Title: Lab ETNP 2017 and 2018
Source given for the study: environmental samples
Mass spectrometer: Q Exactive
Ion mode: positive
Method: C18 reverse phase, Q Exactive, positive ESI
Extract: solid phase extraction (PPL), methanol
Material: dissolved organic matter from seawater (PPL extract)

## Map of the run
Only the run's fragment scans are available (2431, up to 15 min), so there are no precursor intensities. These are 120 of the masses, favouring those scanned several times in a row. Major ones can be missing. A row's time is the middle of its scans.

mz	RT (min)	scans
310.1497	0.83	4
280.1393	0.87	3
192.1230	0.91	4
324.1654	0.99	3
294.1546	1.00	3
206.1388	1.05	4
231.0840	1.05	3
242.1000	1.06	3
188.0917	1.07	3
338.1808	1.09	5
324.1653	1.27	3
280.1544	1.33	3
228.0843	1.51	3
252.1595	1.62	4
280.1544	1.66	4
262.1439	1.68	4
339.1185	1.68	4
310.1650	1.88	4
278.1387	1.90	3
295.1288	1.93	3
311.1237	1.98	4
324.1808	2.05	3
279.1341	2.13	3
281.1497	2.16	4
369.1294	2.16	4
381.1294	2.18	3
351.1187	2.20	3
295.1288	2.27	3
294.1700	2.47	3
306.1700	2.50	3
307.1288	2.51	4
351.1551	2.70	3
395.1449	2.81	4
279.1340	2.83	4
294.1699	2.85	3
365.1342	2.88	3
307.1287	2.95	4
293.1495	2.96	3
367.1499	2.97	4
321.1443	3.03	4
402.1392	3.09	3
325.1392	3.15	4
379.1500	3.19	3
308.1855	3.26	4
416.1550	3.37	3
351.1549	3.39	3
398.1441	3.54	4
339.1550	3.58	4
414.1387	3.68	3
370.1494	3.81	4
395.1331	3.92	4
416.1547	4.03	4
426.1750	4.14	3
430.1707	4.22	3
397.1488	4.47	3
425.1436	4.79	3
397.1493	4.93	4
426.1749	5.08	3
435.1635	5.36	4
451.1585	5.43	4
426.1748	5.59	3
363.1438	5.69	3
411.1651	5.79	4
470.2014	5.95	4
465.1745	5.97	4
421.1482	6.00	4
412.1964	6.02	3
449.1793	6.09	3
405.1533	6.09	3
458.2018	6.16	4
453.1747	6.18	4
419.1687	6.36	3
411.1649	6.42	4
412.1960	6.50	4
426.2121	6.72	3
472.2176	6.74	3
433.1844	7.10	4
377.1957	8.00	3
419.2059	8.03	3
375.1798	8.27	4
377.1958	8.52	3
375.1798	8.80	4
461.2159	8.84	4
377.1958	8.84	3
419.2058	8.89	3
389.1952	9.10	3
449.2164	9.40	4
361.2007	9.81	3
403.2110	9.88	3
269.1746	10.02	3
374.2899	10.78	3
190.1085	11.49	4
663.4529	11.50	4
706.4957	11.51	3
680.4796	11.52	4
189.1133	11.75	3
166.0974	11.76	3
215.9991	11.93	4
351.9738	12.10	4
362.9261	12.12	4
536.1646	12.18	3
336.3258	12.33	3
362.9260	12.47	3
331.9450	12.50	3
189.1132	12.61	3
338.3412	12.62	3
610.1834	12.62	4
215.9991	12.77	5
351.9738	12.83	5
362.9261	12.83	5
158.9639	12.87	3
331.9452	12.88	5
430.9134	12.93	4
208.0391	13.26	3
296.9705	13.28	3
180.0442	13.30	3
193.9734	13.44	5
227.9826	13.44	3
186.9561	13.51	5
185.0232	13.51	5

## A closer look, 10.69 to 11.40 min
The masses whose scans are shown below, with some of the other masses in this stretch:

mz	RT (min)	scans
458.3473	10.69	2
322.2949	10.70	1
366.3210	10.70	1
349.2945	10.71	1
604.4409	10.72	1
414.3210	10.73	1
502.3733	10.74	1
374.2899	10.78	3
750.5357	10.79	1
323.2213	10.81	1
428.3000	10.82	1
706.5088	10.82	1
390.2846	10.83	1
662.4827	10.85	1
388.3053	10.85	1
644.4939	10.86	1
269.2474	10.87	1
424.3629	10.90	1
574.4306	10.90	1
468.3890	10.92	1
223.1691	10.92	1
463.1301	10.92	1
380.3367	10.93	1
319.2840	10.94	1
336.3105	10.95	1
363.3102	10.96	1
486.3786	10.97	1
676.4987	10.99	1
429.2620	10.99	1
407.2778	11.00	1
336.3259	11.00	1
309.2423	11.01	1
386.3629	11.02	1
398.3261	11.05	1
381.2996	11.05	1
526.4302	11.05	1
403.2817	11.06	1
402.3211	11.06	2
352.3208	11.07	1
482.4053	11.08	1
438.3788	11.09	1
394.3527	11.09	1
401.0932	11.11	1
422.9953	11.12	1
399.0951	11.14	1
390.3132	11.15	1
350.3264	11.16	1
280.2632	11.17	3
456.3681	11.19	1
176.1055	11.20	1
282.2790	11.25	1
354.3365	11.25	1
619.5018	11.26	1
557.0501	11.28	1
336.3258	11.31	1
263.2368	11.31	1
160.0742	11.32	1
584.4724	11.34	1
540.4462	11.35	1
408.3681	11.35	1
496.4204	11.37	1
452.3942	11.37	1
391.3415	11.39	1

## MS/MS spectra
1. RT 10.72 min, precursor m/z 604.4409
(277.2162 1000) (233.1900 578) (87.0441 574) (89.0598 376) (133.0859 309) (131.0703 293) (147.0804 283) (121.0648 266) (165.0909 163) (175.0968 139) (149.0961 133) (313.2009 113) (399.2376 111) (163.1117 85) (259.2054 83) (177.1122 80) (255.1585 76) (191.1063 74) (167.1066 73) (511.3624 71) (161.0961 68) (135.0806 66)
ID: Ion C32H62NO9+, likely [M+NH4]+ of C32H58O9; structure open.
Peak assignments:
  m/z 87.0441 C4H7O2+
  m/z 121.0648 C8H9O+
  m/z 131.0703 C6H11O3+
  m/z 135.0806 C9H11O+
  m/z 147.0804 C10H11O+
  m/z 149.0961 C10H13O+
  m/z 161.0961 C11H13O+
  m/z 163.1117 C11H15O+
  m/z 165.0909 C10H13O2+
  m/z 167.1066 C10H15O2+
  m/z 175.0968 C8H15O4+
  m/z 191.1063 C12H15O2+
  m/z 233.1900 C16H25O+
  m/z 255.1585 C14H23O4+
  m/z 259.2054 C18H27O+
  m/z 277.2162 C18H29O2+
  m/z 313.2009 C17H29O5+
  m/z 511.3624 C29H51O7+

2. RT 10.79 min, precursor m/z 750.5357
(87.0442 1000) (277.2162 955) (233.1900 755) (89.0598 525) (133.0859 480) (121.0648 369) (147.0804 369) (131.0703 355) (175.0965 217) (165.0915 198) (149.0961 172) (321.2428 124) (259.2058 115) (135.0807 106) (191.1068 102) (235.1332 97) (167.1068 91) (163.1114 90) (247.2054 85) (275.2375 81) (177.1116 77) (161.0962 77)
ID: Ion C39H76NO12+, likely [M+NH4]+ of C39H72O12; structure open.
Peak assignments:
  m/z 87.0442 C4H7O2+
  m/z 89.0598 C4H9O2+
  m/z 121.0648 C8H9O+
  m/z 131.0703 C6H11O3+
  m/z 133.0859 C6H13O3+
  m/z 135.0807 C9H11O+
  m/z 147.0804 C10H11O+
  m/z 149.0961 C10H13O+
  m/z 161.0962 C11H13O+
  m/z 163.1114 C11H15O+
  m/z 165.0915 C10H13O2+
  m/z 167.1068 C10H15O2+
  m/z 175.0965 C8H15O4+
  m/z 177.1116 C8H17O4+
  m/z 191.1068 C12H15O2+
  m/z 233.1900 C16H25O+
  m/z 235.1332 C14H19O3+
  m/z 247.2054 C17H27O+
  m/z 259.2058 C18H27O+
  m/z 275.2375 C19H31O+
  m/z 277.2162 C18H29O2+
  m/z 321.2428 C20H33O3+

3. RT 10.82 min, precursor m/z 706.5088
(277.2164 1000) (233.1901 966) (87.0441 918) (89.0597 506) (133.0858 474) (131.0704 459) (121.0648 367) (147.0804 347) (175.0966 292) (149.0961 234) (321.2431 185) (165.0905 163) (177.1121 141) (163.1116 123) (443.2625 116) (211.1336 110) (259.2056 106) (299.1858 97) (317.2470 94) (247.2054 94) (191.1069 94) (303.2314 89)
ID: Ion C37H72NO11+, likely [M+NH4]+ of C37H68O11; structure open.
Peak assignments:
  m/z 87.0441 C4H7O2+
  m/z 121.0648 C8H9O+
  m/z 131.0704 C6H11O3+
  m/z 147.0804 C10H11O+
  m/z 149.0961 C10H13O+
  m/z 163.1116 C11H15O+
  m/z 165.0905 C10H13O2+
  m/z 175.0966 C8H15O4+
  m/z 191.1069 C12H15O2+
  m/z 211.1336 C12H19O3+
  m/z 233.1901 C16H25O+
  m/z 247.2054 C17H27O+
  m/z 259.2056 C18H27O+
  m/z 277.2164 C18H29O2+
  m/z 299.1858 C16H27O5+
  m/z 303.2314 C20H31O2+
  m/z 317.2470 C21H33O2+
  m/z 321.2431 C20H33O3+

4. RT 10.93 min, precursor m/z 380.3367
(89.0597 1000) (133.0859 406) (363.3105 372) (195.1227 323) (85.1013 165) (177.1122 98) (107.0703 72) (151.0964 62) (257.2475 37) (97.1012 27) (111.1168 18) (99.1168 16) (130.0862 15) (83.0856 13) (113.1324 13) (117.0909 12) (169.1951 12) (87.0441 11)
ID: [M+NH4]+ of C20H42O5; probably 3,6,9,12-Tetraoxatetracosan-1-ol, CCCCCCCCCCCCOCCOCCOCCOCCO or a near isomer. Likely class: Organooxygen compounds.
Peak assignments:
  m/z 85.1013 C6H13+
  m/z 107.0703 C4H11O3+
  m/z 151.0964 C6H15O4+
  m/z 195.1227 C8H19O5+
  m/z 363.3105 C20H43O5+ loss of NH3

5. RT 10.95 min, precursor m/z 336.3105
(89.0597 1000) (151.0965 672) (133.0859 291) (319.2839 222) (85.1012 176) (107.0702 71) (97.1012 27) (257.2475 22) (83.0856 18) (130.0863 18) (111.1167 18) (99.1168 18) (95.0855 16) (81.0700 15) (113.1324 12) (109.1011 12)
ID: [M+NH4]+ of C18H38O4; probably Triethylene Glycol Monododecyl Ether, CCCCCCCCCCCCOCCOCCOCCO or a near isomer. Likely class: Organooxygen compounds.
Peak assignments:
  m/z 85.1012 C6H13+
  m/z 107.0702 C4H11O3+
  m/z 151.0965 C6H15O4+
  m/z 319.2839 C18H39O4+ loss of NH3

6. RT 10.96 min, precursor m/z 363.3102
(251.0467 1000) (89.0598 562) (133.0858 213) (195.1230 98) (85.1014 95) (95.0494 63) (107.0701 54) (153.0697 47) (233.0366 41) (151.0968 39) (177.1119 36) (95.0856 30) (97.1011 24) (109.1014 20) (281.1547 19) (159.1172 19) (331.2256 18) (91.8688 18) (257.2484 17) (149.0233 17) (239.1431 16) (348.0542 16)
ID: Appears at about the same time as scan 4, and together they fit one molecule, C20H42O5, as [M+NH4]+ there and [M+H]+ here. So this ion is probably C20H43O5+.

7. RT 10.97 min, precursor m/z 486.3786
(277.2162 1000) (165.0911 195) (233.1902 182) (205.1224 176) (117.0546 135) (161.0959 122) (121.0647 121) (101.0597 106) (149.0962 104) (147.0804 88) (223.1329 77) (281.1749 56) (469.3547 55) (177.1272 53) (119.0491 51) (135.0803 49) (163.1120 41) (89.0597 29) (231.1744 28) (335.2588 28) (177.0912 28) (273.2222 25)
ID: Ion C27H52NO6+, likely [M+NH4]+ of C27H48O6; structure open. A better scan would help confirm this.
Peak assignments:
  m/z 101.0597 C5H9O2+
  m/z 117.0546 C5H9O3+
  m/z 119.0491 C8H7O+
  m/z 121.0647 C8H9O+
  m/z 135.0803 C9H11O+
  m/z 147.0804 C10H11O+
  m/z 149.0962 C10H13O+
  m/z 161.0959 C11H13O+
  m/z 163.1120 C11H15O+
  m/z 165.0911 C10H13O2+
  m/z 177.1272 C12H17O+
  m/z 205.1224 C13H17O2+
  m/z 223.1329 C13H19O3+
  m/z 233.1902 C16H25O+

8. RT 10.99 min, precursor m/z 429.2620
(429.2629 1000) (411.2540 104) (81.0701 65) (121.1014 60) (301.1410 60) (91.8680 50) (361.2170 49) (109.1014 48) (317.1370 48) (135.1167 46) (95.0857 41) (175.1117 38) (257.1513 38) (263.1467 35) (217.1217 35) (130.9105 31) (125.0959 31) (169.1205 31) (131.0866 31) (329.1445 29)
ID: Ion formula C26H37O5+; adduct and structure open. A better scan would help confirm this.
Peak assignments:
  m/z 81.0701 C6H9+
  m/z 95.0857 C7H11+
  m/z 109.1014 C8H13+
  m/z 121.1014 C9H13+
  m/z 125.0959 C8H13O+
  m/z 135.1167 C10H15+
  m/z 175.1117 C12H15O+
  m/z 217.1217 C14H17O2+
  m/z 361.2170 C25H29O2+
  m/z 411.2540 C26H35O4+ loss of H2O
  m/z 429.2629 C26H37O5+ precursor

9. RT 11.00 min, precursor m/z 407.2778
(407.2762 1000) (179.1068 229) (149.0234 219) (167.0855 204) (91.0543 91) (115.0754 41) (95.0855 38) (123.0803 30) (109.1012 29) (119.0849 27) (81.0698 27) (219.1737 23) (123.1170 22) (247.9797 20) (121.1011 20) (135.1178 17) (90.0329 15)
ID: Fragments with one fitting formula: 123.1170 C9H15+, 123.0803 C8H11O+, 121.1011 C9H13+, 115.0754 C6H11O2+, 109.1012 C8H13+, 95.0855 C7H11+, 91.0543 C7H7+, 81.0698 C6H9+. Often a marker: 91.0543 (benzyl or tropylium); isomers are possible. Tentative formulas, best first: C24H39O5+, score 0.36.

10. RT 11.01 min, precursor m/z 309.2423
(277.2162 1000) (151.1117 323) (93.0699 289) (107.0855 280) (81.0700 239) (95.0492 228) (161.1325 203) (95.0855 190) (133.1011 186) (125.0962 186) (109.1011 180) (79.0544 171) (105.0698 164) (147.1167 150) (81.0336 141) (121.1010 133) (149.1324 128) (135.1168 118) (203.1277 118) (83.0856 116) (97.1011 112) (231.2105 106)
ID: Likely the lipid FA 18:3;O methyl ester (C19H32O3, [M+H]+).
Peak assignments:
  m/z 79.0544 C6H7+
  m/z 81.0336 C5H5O+
  m/z 81.0700 C6H9+
  m/z 83.0856 C6H11+
  m/z 93.0699 C7H9+
  m/z 95.0492 C6H7O+
  m/z 95.0855 C7H11+
  m/z 97.1011 C7H13+
  m/z 105.0698 C8H9+
  m/z 107.0855 C8H11+
  m/z 109.1011 C8H13+
  m/z 121.1010 C9H13+
  m/z 125.0962 C8H13O+
  m/z 133.1011 C10H13+
  m/z 135.1168 C10H15+
  m/z 147.1167 C11H15+
  m/z 149.1324 C11H17+
  m/z 151.1117 C10H15O+
  m/z 161.1325 C12H17+
  m/z 231.2105 C17H27+ loss of C2H6O3
  m/z 277.2162 C18H29O2+ loss of CH4O

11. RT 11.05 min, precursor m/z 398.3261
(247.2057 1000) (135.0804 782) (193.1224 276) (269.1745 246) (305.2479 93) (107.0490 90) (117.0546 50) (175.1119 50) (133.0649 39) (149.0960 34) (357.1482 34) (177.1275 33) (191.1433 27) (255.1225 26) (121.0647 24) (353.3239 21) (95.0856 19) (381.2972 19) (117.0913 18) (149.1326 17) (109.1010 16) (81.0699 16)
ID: Ion C23H44NO4+, likely [M+NH4]+ of C23H40O4; structure open.
Peak assignments:
  m/z 107.0490 C7H7O+
  m/z 117.0546 C5H9O3+
  m/z 135.0804 C9H11O+
  m/z 175.1119 C12H15O+
  m/z 193.1224 C12H17O2+
  m/z 269.1745 C15H25O4+
  m/z 305.2479 C20H33O2+

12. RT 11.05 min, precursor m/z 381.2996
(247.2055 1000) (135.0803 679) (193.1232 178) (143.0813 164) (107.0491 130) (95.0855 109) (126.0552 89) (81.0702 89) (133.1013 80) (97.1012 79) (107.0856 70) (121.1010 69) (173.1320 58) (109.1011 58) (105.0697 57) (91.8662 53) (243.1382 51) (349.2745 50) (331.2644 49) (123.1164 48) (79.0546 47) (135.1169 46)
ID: Elutes with scan 11, and together they fit one molecule, C23H40O4, as [M+NH4]+ there and [M+H]+ here. The ion is then C23H41O4+.
Peak assignments:
  m/z 79.0546 C6H7+
  m/z 81.0702 C6H9+
  m/z 95.0855 C7H11+
  m/z 97.1012 C7H13+
  m/z 105.0697 C8H9+
  m/z 107.0491 C7H7O+
  m/z 107.0856 C8H11+
  m/z 109.1011 C8H13+
  m/z 121.1010 C9H13+
  m/z 123.1164 C9H15+
  m/z 133.1013 C10H13+
  m/z 135.0803 C9H11O+
  m/z 135.1169 C10H15+
  m/z 173.1320 C13H17+
  m/z 193.1232 C12H17O2+
  m/z 247.2055 C17H27O+
  m/z 349.2745 C22H37O3+ loss of CH4O

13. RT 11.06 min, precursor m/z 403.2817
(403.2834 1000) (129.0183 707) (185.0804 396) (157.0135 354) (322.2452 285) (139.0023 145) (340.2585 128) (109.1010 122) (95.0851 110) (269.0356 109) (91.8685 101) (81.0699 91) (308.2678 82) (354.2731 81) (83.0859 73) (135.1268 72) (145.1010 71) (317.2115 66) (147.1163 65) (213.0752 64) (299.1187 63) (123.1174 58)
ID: Appears at about the same time as scan 11, and the two masses fit one molecule, C23H40O4, as [M+NH4]+ there and [M+Na]+ here. So this ion is probably C23H40NaO4+.
Peak assignments:
  m/z 81.0699 C6H9+
  m/z 83.0859 C6H11+
  m/z 95.0851 C7H11+
  m/z 109.1010 C8H13+
  m/z 123.1174 C9H15+
  m/z 129.0183 C5H5O4+
  m/z 145.1010 C11H13+
  m/z 147.1163 C11H15+
  m/z 185.0804 C9H13O4+
  m/z 403.2834 C23H40NaO4+ precursor

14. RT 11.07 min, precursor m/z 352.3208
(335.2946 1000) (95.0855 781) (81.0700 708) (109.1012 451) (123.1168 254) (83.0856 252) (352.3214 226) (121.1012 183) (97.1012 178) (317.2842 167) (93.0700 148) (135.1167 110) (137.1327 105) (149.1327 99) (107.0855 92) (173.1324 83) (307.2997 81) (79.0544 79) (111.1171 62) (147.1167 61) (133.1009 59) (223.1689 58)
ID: A weak lead: FA 22:3, C22H38O2, [M+NH4]+.
Peak assignments:
  m/z 79.0544 C6H7+
  m/z 81.0700 C6H9+
  m/z 83.0856 C6H11+
  m/z 93.0700 C7H9+
  m/z 95.0855 C7H11+
  m/z 97.1012 C7H13+
  m/z 107.0855 C8H11+
  m/z 109.1012 C8H13+
  m/z 111.1171 C8H15+
  m/z 121.1012 C9H13+
  m/z 123.1168 C9H15+
  m/z 133.1009 C10H13+
  m/z 135.1167 C10H15+
  m/z 137.1327 C10H17+
  m/z 147.1167 C11H15+
  m/z 149.1327 C11H17+
  m/z 173.1324 C13H17+
  m/z 223.1689 C14H23O2+
  m/z 307.2997 C21H39O+ loss of CH3NO
  m/z 317.2842 C22H37O+ loss of H2O + NH3
  m/z 335.2946 C22H39O2+ loss of NH3
  m/z 352.3214 C22H42NO2+ precursor

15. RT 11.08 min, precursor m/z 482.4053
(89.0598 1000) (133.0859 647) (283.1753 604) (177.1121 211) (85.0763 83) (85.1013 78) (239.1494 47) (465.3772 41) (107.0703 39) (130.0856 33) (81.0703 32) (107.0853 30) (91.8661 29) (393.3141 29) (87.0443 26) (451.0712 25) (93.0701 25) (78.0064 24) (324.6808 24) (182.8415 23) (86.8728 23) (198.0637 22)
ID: Ion C25H56NO7+, likely [M+NH4]+ of C25H52O7; structure open. Likely class: Organooxygen compounds.
Peak assignments:
  m/z 85.1013 C6H13+
  m/z 239.1494 C10H23O6+
  m/z 283.1753 C12H27O7+
  m/z 465.3772 C25H53O7+ loss of NH3
Structure candidates for C25H52O7 [M+NH4]+, most likely first:
  CCCCCCCCCCCCCOCCOCCOCCOCCOCCOCCO 0.27
  CCCCCCCCCCCC(C)OCCOCCOCCOCCOCCOCCO (in silico) 0.08
  not listed 0.65

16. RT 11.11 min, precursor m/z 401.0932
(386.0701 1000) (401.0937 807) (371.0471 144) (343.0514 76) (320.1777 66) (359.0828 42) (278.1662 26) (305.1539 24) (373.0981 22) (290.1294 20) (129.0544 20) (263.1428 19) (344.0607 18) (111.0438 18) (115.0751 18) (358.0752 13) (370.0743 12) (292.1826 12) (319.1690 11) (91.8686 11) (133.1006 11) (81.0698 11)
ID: Tentative formulas, best first: C25H18ClO3+, score 0.18.

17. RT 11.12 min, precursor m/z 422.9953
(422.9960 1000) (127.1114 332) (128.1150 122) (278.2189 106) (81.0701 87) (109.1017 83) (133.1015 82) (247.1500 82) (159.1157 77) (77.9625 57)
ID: Fragments with one fitting formula: 133.1015 C10H13+, 127.1114 C8H15O+, 81.0701 C6H9+.

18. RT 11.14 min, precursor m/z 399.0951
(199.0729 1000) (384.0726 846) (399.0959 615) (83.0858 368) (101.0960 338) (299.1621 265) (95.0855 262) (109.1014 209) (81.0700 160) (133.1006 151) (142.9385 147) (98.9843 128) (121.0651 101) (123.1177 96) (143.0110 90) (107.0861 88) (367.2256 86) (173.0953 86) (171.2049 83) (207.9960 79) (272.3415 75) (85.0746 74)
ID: Fragments with one fitting formula: 121.0651 C8H9O+, 109.1014 C8H13+, 101.0960 C6H13O+, 95.0855 C7H11+, 83.0858 C6H11+, 81.0700 C6H9+. Tentative formulas, best first: C17H20ClN2O7+, score 0.11.

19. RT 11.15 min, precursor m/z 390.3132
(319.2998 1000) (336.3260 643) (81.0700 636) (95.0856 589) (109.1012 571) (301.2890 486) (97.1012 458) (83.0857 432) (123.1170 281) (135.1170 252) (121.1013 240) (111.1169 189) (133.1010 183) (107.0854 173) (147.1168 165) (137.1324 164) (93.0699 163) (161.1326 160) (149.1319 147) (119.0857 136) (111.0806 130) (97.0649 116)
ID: Fragments with one fitting formula: 161.1326 C12H17+, 147.1168 C11H15+, 137.1324 C10H17+, 135.1170 C10H15+, 133.1010 C10H13+, 123.1170 C9H15+, 121.1013 C9H13+, 119.0857 C9H11+, 111.1169 C8H15+, 111.0806 C7H11O+, 109.1012 C8H13+, 107.0854 C8H11+, 97.1012 C7H13+, 97.0649 C6H9O+, 95.0856 C7H11+, 93.0699 C7H9+, 83.0857 C6H11+, 81.0700 C6H9+.

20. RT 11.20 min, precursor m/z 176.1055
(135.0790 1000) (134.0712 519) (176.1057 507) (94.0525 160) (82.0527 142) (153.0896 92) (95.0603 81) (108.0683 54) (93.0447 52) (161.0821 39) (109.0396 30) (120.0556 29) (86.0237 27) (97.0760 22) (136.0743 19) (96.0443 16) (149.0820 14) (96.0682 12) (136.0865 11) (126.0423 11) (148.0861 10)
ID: Fragments with one fitting formula: 134.0712 C7H8N3+.

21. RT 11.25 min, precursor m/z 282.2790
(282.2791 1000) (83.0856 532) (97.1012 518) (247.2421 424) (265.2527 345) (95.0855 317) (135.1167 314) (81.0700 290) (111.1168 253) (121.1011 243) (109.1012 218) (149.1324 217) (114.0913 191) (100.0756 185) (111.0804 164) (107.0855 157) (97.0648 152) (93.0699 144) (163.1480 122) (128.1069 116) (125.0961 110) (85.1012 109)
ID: A weak lead: FA 18:1 amide, C18H35NO, [M+H]+.
Peak assignments:
  m/z 81.0700 C6H9+
  m/z 83.0856 C6H11+
  m/z 85.1012 C6H13+
  m/z 93.0699 C7H9+
  m/z 95.0855 C7H11+
  m/z 97.0648 C6H9O+
  m/z 97.1012 C7H13+
  m/z 100.0756 C5H10NO+
  m/z 107.0855 C8H11+
  m/z 109.1012 C8H13+
  m/z 111.0804 C7H11O+
  m/z 111.1168 C8H15+
  m/z 114.0913 C6H12NO+
  m/z 121.1011 C9H13+
  m/z 125.0961 C8H13O+
  m/z 128.1069 C7H14NO+
  m/z 135.1167 C10H15+
  m/z 149.1324 C11H17+
  m/z 247.2421 C18H31+ loss of H2O + NH3
  m/z 265.2527 C18H33O+ loss of NH3
  m/z 282.2791 C18H36NO+ precursor

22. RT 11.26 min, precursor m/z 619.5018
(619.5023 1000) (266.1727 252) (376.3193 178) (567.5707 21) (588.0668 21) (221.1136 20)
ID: Ion formula probably C35H68N2NaO5+. Another ion of the same compound would help confirm this.
Peak assignments:
  m/z 221.1136 C8H17N2O5+
  m/z 266.1727 C13H25NNaO3+
  m/z 376.3193 C22H43NNaO2+
  m/z 619.5023 C35H68N2NaO5+ precursor

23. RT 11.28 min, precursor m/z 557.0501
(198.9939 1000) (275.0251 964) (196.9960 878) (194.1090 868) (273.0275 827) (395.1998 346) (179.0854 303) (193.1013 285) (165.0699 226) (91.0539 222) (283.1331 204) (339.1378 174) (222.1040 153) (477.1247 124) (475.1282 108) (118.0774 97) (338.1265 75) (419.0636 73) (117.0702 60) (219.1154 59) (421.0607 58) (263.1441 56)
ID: Fragments with one fitting formula: 117.0702 C9H9+, 91.0539 C7H7+. Often a marker: 91.0539 (benzyl or tropylium); isomers are possible.

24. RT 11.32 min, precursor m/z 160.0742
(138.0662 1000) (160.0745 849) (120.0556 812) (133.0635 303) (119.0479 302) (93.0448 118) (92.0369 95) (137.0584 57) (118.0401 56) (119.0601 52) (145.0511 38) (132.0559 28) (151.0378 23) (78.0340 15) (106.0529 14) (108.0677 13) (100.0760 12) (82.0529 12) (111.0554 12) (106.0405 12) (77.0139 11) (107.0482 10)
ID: Precursor loses HCN to 133.0635. Fragments with one fitting formula: 120.0556 C6H6N3+, 119.0601 C7H7N2+, 118.0401 C6H4N3+, 93.0448 C5H5N2+.

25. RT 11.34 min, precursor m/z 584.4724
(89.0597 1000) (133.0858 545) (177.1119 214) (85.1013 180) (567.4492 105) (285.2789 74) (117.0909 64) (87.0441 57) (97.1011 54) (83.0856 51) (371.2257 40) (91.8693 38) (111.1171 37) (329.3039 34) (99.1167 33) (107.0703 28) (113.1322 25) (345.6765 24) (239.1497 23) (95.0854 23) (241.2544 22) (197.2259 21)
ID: Tentatively CCCCCCCCCCCCCCOCCOCCOCCOCCOCCOCCOCCOCCO or a related isomer (C30H62O9, [M+NH4]+). Likely class: Organooxygen compounds.
Peak assignments:
  m/z 83.0856 C6H11+
  m/z 85.1013 C6H13+
  m/z 87.0441 C4H7O2+
  m/z 89.0597 C4H9O2+
  m/z 97.1011 C7H13+
  m/z 117.0909 C6H13O2+
  m/z 133.0858 C6H13O3+
  m/z 177.1119 C8H17O4+
  m/z 285.2789 C18H37O2+

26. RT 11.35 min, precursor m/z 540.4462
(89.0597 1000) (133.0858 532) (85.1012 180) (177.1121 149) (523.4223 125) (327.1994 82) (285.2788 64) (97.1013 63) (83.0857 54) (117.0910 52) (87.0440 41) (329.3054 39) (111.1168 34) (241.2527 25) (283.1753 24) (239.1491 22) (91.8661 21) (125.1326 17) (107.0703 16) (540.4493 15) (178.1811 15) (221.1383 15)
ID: Tentatively CCCCCCCCCCCCCCOCCOCCOCCOCCOCCOCCOCCO or a related isomer (C28H58O8, [M+NH4]+). Likely class: Organooxygen compounds.
Peak assignments:
  m/z 83.0857 C6H11+
  m/z 85.1012 C6H13+
  m/z 87.0440 C4H7O2+
  m/z 97.1013 C7H13+
  m/z 117.0910 C6H13O2+
  m/z 285.2788 C18H37O2+
  m/z 540.4493 C28H62NO8+ precursor

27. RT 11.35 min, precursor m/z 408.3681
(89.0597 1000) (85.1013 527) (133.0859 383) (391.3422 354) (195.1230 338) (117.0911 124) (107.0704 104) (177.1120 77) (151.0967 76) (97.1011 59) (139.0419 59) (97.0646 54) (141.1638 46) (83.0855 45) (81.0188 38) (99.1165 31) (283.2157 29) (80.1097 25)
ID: Ion C22H50NO5+, likely [M+NH4]+ of C22H46O5; structure open. Likely class: Organooxygen compounds.
Peak assignments:
  m/z 83.0855 C6H11+
  m/z 85.1013 C6H13+
  m/z 97.0646 C6H9O+
  m/z 97.1011 C7H13+
  m/z 107.0704 C4H11O3+
  m/z 117.0911 C6H13O2+
  m/z 141.1638 C10H21+
  m/z 151.0967 C6H15O4+
  m/z 195.1230 C8H19O5+
  m/z 391.3422 C22H47O5+ loss of NH3
Structure candidates for C22H46O5 [M+NH4]+, most likely first:
  CCCCCCCCCCOCC(C)OCC(C)OCC(C)OCC(C)O 0.25
  2-[2-[2-(2-tetradecoxyethoxy)ethoxy]ethoxy]ethanol, CCCCCCCCCCCCCCOCCOCCOCCOCCO 0.14
  1-[2-[2-[2-(2-butoxyethoxy)ethoxy]ethoxy]ethoxy]decane, CCCCCCCCCCOCCOCCOCCOCCOCCCC 0.10
  not listed 0.51

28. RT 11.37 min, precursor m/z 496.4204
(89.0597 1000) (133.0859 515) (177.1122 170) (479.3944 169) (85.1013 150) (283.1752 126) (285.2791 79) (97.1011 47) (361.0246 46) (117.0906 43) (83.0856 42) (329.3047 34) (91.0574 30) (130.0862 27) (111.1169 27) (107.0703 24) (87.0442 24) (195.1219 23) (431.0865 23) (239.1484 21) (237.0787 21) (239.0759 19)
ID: Tentatively 3,6,9,12,15,18-Hexaoxadotriacontan-1-ol, CCCCCCCCCCCCCCOCCOCCOCCOCCOCCOCCO or a related isomer (C26H54O7, [M+NH4]+). Likely class: Organooxygen compounds.
Peak assignments:
  m/z 83.0856 C6H11+
  m/z 85.1013 C6H13+
  m/z 97.1011 C7H13+
  m/z 117.0906 C6H13O2+
  m/z 283.1752 C12H27O7+
  m/z 479.3944 C26H55O7+ loss of NH3

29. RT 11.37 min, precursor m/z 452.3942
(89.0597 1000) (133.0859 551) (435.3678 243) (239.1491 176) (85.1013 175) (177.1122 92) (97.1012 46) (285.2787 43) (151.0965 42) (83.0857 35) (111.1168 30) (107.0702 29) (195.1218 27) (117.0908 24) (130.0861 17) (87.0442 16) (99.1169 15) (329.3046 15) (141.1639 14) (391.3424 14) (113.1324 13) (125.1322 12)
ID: Tentatively CCCCCCCCCCCCCCOCCOCCOCCOCCOCCO or a related isomer (C24H50O6, [M+NH4]+). Likely class: Organooxygen compounds.
Peak assignments:
  m/z 85.1013 C6H13+
  m/z 97.1012 C7H13+
  m/z 151.0965 C6H15O4+
  m/z 239.1491 C10H23O6+
  m/z 435.3678 C24H51O6+ loss of NH3

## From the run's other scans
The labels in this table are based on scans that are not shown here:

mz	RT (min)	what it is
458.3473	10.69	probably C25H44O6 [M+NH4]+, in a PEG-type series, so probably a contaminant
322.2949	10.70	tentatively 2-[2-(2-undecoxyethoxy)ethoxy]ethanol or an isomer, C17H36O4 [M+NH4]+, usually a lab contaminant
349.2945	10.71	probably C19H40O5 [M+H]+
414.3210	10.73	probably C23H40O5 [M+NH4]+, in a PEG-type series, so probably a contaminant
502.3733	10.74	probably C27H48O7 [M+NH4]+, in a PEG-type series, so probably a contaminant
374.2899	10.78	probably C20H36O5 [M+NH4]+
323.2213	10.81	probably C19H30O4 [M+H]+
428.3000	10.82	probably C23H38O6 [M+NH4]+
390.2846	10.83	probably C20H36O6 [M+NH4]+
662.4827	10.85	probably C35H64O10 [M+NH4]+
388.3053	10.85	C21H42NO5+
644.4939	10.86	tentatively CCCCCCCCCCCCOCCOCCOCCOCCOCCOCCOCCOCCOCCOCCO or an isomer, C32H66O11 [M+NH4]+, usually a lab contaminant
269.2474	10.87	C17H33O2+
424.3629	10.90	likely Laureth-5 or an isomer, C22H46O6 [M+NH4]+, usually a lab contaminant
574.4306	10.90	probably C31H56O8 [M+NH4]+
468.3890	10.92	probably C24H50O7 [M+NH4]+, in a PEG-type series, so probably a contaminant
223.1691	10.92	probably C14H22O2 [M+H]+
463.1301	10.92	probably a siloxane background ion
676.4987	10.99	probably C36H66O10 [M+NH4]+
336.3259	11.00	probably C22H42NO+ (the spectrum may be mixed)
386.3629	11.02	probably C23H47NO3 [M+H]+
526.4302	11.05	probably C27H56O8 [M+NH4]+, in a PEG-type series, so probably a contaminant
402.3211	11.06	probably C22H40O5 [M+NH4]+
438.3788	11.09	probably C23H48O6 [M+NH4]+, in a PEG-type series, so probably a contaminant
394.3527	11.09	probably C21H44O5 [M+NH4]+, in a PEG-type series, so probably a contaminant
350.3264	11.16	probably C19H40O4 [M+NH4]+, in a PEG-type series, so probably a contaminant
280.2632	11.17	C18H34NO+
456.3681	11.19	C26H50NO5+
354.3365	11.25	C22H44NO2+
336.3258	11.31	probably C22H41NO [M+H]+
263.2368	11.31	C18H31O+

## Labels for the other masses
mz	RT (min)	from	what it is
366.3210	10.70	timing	probably [M+NH4]+ of the molecule that gives 349.2945 (C19H40O5)
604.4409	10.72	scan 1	probably C32H58O9 [M+NH4]+
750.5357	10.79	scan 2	probably C39H72O12 [M+NH4]+
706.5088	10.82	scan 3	probably C37H68O11 [M+NH4]+
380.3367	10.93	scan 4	likely 3,6,9,12-Tetraoxatetracosan-1-ol or an isomer, C20H42O5 [M+NH4]+, usually a lab contaminant
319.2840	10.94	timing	probably [M+H]+ of the molecule that gives 336.3105 (likely Triethylene Glycol Monododecyl Ether or an isomer), usually a lab contaminant
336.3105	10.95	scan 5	likely Triethylene Glycol Monododecyl Ether or an isomer, C18H38O4 [M+NH4]+, usually a lab contaminant
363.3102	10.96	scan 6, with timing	probably [M+H]+ of the molecule that gives 380.3367 (likely 3,6,9,12-Tetraoxatetracosan-1-ol or an isomer), usually a lab contaminant
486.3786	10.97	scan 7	probably C27H48O6 [M+NH4]+
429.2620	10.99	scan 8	probably C26H37O5+
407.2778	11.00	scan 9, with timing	probably [M+Na]+ of the molecule that gives 402.3211 (C22H40O5)
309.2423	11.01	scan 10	likely FA 18:3;O methyl ester, C19H32O3 [M+H]+
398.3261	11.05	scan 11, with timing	probably [M+NH4]+ of the molecule that gives 381.2996 (C23H40O4)
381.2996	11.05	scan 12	probably C23H40O4 [M+H]+
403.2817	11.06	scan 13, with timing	probably [M+Na]+ of the molecule that gives 381.2996 (C23H40O4)
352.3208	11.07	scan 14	tentatively FA 22:3, C22H38O2 [M+NH4]+
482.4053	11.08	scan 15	probably C25H52O7 [M+NH4]+, in a PEG-type series, so probably a contaminant
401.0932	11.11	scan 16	unlabelled
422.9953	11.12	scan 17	unlabelled
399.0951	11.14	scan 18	unlabelled
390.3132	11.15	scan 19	unlabelled
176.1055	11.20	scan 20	unlabelled
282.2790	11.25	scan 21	tentatively FA 18:1 amide, C18H35NO [M+H]+, usually a lab contaminant
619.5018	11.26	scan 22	tentatively C35H68N2NaO5+
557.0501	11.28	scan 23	unlabelled
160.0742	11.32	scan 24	unlabelled
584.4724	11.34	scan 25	tentatively CCCCCCCCCCCCCCOCCOCCOCCOCCOCCOCCOCCOCCO or an isomer, C30H62O9 [M+NH4]+, usually a lab contaminant
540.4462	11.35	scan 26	tentatively CCCCCCCCCCCCCCOCCOCCOCCOCCOCCOCCOCCO or an isomer, C28H58O8 [M+NH4]+, usually a lab contaminant
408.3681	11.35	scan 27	probably C22H46O5 [M+NH4]+, in a PEG-type series, so probably a contaminant
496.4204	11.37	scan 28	tentatively 3,6,9,12,15,18-Hexaoxadotriacontan-1-ol or an isomer, C26H54O7 [M+NH4]+, usually a lab contaminant
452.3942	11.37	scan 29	tentatively CCCCCCCCCCCCCCOCCOCCOCCOCCOCCO or an isomer, C24H50O6 [M+NH4]+, usually a lab contaminant
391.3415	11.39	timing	probably [M+H]+ of the molecule that gives 408.3681 (C22H46O5), in a PEG-type series, so probably a contaminant

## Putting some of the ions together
- At 10.71 min, 2 masses probably come from one molecule, C19H40O5: 349.2945 [M+H]+ and 366.3210 [M+NH4]+.
- At 10.93 min, 2 masses probably come from one molecule, likely 3,6,9,12-Tetraoxatetracosan-1-ol or an isomer (C20H42O5), usually a lab contaminant: 380.3367 [M+NH4]+ and 363.3102 [M+H]+.
- At 10.95 min, 2 masses probably come from one molecule, likely Triethylene Glycol Monododecyl Ether or an isomer (C18H38O4), usually a lab contaminant: 336.3105 [M+NH4]+ and 319.2840 [M+H]+.
- At 11.05 min, 3 masses probably come from one molecule, C23H40O4: 381.2996 [M+H]+, 403.2817 [M+Na]+ and 398.3261 [M+NH4]+.
- At 11.06 min, 2 masses probably come from one molecule, C22H40O5: 402.3211 [M+NH4]+ and 407.2778 [M+Na]+.
- At 11.35 min, 2 masses probably come from one molecule, C22H46O5, in a PEG-type series, so probably a contaminant: 408.3681 [M+NH4]+ and 391.3415 [M+H]+.